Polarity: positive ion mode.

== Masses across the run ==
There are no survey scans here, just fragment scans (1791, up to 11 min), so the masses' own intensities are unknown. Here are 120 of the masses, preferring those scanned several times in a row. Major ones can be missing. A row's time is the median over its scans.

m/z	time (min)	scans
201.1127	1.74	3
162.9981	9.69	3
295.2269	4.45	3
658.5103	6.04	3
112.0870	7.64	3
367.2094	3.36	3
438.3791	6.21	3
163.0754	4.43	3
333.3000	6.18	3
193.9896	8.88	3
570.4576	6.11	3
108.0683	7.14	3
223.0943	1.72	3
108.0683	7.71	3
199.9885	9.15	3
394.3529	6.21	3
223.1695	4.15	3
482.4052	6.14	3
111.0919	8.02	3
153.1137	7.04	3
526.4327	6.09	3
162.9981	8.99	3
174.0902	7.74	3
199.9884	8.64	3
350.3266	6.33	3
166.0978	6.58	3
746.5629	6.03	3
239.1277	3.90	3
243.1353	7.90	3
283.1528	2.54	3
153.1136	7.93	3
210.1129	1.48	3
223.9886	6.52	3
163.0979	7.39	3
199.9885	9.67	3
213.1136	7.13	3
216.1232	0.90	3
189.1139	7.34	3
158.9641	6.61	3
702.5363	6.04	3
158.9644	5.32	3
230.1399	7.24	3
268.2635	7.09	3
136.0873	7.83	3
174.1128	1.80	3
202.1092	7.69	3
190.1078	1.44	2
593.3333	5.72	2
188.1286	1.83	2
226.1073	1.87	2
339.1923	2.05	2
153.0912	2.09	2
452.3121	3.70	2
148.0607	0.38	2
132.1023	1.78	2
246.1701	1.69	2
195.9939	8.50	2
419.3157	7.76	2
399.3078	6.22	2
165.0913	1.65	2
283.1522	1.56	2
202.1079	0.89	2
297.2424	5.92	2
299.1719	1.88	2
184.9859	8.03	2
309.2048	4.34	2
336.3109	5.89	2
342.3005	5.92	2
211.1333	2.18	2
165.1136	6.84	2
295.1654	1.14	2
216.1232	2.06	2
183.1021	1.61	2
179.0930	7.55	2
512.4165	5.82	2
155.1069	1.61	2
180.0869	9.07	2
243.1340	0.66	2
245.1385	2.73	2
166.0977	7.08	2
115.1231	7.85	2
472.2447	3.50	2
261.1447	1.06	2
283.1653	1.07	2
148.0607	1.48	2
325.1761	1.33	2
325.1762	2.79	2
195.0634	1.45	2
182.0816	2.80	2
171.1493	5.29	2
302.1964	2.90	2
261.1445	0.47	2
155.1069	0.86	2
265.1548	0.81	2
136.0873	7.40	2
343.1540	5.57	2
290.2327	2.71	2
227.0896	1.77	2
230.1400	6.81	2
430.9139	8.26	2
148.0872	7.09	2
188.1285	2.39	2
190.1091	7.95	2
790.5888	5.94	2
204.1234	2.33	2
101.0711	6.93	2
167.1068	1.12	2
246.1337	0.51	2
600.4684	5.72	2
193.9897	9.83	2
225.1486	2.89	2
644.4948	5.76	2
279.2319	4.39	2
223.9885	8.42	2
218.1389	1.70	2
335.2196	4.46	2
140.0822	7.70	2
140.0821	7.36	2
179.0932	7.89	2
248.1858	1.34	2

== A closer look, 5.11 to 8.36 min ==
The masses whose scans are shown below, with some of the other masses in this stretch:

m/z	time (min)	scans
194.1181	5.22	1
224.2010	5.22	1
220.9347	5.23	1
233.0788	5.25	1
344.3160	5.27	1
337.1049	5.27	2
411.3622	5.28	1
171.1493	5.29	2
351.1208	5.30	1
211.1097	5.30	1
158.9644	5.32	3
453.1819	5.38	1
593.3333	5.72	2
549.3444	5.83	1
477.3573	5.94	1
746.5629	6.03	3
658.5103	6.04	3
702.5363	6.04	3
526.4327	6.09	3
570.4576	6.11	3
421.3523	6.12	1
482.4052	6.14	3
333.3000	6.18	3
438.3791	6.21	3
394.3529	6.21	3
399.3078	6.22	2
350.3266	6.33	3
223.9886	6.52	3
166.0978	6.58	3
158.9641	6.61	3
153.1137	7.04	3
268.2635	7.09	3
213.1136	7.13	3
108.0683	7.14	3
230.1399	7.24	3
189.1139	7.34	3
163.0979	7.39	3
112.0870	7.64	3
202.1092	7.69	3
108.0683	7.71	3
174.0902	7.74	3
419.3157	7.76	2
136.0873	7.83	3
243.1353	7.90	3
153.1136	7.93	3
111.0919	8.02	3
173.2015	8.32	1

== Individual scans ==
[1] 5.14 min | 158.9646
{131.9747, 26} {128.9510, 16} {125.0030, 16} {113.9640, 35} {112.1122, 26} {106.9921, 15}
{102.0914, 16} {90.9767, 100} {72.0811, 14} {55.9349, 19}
Reads as salt cluster ion. This scan alone may not settle the call.

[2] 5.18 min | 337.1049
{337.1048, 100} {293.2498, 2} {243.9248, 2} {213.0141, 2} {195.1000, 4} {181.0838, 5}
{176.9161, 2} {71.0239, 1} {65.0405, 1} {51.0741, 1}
Best ion formula, uncertain: C18H18NaO5+.

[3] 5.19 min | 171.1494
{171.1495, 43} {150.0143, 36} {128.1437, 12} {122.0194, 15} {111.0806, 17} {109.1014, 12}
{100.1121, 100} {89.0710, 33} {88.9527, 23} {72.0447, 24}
C9H19N2O+; most likely C9H18N2O as [M+H]+. No structure assigned.
Assigned peaks: 72.0447 C3H6NO+ (C6H13N lost); 89.0710 C3H9N2O+ (C6H10 lost); 100.1121 C6H14N+ (C3H5NO lost); 109.1014 C8H13+ (CH6N2O lost); 111.0806 C7H11O+ (C2H8N2 lost); 128.1437 C8H18N+ (HNCO lost); 171.1495 C9H19N2O+ (precursor)

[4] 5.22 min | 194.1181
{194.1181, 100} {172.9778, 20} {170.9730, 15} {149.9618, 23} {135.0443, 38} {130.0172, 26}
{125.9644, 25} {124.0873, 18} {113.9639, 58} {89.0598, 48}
The ion is C11H16NO2+. This scan alone may not settle the call.

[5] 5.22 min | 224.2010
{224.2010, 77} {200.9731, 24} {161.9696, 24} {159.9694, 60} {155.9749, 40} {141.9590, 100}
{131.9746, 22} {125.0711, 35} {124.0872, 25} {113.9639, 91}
Best ion formula, uncertain: C14H26NO+. Some main peaks are unassigned, so the spectrum may be mixed.

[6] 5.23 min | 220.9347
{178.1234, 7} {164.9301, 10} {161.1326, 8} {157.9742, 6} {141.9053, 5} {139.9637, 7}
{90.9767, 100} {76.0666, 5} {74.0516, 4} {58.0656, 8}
Reads as inorganic or metal-containing ion.

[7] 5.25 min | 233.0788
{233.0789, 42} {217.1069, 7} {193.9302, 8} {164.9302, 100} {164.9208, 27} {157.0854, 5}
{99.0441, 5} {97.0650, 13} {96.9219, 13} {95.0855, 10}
Reads as inorganic or metal-containing ion.

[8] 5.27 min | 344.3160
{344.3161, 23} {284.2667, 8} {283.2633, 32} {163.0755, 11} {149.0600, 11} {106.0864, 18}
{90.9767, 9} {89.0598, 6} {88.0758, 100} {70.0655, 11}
Tentatively N,N-bis(2-hydroxyethyl)hexadecanamide, CCCCCCCCCCCCCCCC(=O)N(CCO)CCO or a related isomer (C20H41NO3, [M+H]+). Class: Fatty Acyls.
Assigned peaks: 70.0655 C4H8N+; 88.0758 C4H10NO+; 106.0864 C4H12NO2+; 283.2633 C18H35O2+ (C2H7NO lost); 344.3161 C20H42NO3+ (precursor)

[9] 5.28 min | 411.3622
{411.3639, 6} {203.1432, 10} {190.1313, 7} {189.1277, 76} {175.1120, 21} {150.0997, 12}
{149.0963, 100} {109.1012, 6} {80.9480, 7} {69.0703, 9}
Tentatively CC(C)=CCCC(C)CCCC(C)=CCCC1(C)CCc2cc(C)c(C)c(C)c2O1 or a related isomer (C29H46O, [M+H]+). Class: Prenol lipids.
Ranked candidates: 0.09 CC(C)=CCCC(C)CCCC(C)=CCCC1(C)CCc2cc(C)c(C)c(C)c2O1 as [M+H]+; 0.06 CC(C)=CCCC(C)CCCC(C)CCCC1(C)CCc2c(C)c(O)c(C)c(C)c2O1 as [M+H-H2O]+; 0.03 CC(C)=CCCC(C)CCCC(C)=CCCC1(C)CCc2c(C)cc(C)c(C)c2O1 as [M+H]+ (in silico); 0.82 not listed
Assigned peaks: 69.0703 C5H9+; 109.1012 C8H13+; 149.0963 C10H13O+; 175.1120 C12H15O+; 189.1277 C13H17O+; 203.1432 C14H19O+; 411.3639 C29H47O+ (precursor)

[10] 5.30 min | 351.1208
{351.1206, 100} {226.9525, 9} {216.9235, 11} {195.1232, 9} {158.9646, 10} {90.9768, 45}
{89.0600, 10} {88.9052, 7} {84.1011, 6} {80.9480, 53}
The ion is C19H20NaO5+. Another ion of the same compound would help confirm this. Some main peaks are unassigned, so the spectrum may be mixed.

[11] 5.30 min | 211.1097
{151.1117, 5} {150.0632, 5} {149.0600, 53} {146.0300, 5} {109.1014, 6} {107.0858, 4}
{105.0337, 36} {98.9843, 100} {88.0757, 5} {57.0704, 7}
Best ion formula, uncertain: C8H20O4P+. Class: Organic phosphoric acids and derivatives.
Assigned peaks: 57.0704 C4H9+; 98.9843 H4O4P+; 107.0858 C8H11+; 109.1014 C8H13+

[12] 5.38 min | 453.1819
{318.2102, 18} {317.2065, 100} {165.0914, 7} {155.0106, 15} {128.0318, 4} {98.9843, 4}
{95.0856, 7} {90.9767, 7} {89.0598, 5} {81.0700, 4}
Candidate ion formulas, none certain: C18H34N2O7PS+ 0.57. Assuming C18H34N2O7PS+: fragments: 165.0914 C10H13O2+, 155.0106 C3H8O5P+, 98.9843 H4O4P+, 95.0856 C7H11+, 89.0598 C4H9O2+, 81.0700 C6H9+.

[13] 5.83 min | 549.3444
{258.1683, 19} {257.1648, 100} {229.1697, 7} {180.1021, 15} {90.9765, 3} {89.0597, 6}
Candidate ion formulas, none certain: C32H45N4O4+ 0.09. Small ions: 89.0597 C4H9O2+.

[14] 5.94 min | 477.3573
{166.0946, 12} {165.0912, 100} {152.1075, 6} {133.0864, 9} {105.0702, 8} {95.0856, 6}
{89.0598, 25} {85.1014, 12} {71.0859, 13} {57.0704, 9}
Best ion formula, uncertain: C29H49O5+. Another ion of the same compound would help confirm this.
Assigned peaks: 57.0704 C4H9+; 71.0859 C5H11+; 85.1014 C6H13+; 95.0856 C7H11+; 105.0702 C8H9+; 165.0912 C10H13O2+

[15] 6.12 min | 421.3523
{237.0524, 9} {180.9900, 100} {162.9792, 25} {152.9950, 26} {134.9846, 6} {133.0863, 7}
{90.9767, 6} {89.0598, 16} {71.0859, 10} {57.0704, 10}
C23H49O6+; most likely C23H48O6 as [M+H]+. No structure assigned. Some main peaks are unassigned, so the spectrum may be mixed.

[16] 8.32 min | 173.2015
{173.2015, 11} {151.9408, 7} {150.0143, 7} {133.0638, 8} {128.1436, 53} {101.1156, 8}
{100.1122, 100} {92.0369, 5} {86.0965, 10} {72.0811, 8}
C10H25N2+; most likely C10H24N2 as [M+H]+. No structure assigned. Class: Organonitrogen compounds. This scan alone may not settle the call.
Assigned peaks: 72.0811 C4H10N+; 86.0965 C5H12N+ (C5H13N lost); 100.1122 C6H14N+ (C4H11N lost); 128.1436 C8H18N+ (C2H7N lost); 173.2015 C10H25N2+ (precursor)

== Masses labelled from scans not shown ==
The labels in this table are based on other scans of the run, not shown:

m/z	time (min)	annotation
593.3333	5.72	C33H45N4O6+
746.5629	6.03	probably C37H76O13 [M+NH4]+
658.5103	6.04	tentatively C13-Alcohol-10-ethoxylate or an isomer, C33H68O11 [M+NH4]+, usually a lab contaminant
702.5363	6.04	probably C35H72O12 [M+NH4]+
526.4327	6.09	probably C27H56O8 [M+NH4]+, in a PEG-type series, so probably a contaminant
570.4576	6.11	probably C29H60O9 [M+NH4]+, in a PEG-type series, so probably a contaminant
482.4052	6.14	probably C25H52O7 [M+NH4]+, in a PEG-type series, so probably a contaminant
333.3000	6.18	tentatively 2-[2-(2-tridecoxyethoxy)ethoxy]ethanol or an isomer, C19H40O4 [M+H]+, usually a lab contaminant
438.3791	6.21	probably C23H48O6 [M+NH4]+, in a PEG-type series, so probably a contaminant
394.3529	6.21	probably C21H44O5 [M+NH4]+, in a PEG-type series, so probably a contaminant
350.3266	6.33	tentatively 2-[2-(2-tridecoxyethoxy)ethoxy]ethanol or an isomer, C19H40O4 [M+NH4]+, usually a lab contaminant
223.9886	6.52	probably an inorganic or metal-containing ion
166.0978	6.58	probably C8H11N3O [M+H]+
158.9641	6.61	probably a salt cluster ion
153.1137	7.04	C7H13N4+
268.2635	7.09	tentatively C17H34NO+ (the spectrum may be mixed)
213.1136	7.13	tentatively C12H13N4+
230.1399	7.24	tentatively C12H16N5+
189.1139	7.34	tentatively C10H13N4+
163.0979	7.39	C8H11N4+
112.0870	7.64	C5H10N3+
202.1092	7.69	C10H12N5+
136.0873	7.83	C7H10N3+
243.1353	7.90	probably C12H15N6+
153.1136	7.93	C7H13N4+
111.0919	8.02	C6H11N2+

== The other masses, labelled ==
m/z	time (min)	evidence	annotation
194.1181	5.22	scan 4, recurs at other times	probably C11H16NO2+ (perhaps background, or a peak's tail)
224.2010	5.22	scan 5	tentatively C14H26NO+ (the spectrum may be mixed)
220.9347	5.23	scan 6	probably an inorganic or metal-containing ion
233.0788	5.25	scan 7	probably an inorganic or metal-containing ion
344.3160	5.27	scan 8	tentatively N,N-bis(2-hydroxyethyl)hexadecanamide or an isomer, C20H41NO3 [M+H]+, usually a lab contaminant
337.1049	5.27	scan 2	tentatively C18H18NaO5+
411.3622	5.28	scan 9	tentatively CC(C)=CCCC(C)CCCC(C)=CCCC1(C)CCc2cc(C)c(C)c(C)c2O1 or an isomer, C29H46O [M+H]+
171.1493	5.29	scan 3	probably C9H18N2O [M+H]+
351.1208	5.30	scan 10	probably C19H20NaO5+ (the spectrum may be mixed)
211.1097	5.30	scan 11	tentatively C8H20O4P+
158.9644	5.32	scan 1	probably a salt cluster ion
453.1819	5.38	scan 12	unlabelled
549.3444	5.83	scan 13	unlabelled
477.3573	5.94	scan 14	tentatively C29H49O5+
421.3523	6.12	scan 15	probably C23H48O6 [M+H]+ (the spectrum may be mixed)
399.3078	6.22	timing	probably [M+Na]+ of the molecule that gives 394.3529 (C21H44O5), in a PEG-type series, so probably a contaminant
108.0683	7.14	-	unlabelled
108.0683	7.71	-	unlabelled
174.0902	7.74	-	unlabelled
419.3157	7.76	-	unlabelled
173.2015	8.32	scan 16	probably C10H24N2 [M+H]+

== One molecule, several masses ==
- At 6.21 min, 2 masses probably come from one molecule, C21H44O5, in a PEG-type series, so probably a contaminant: 394.3529 [M+NH4]+ and 399.3078 [M+Na]+.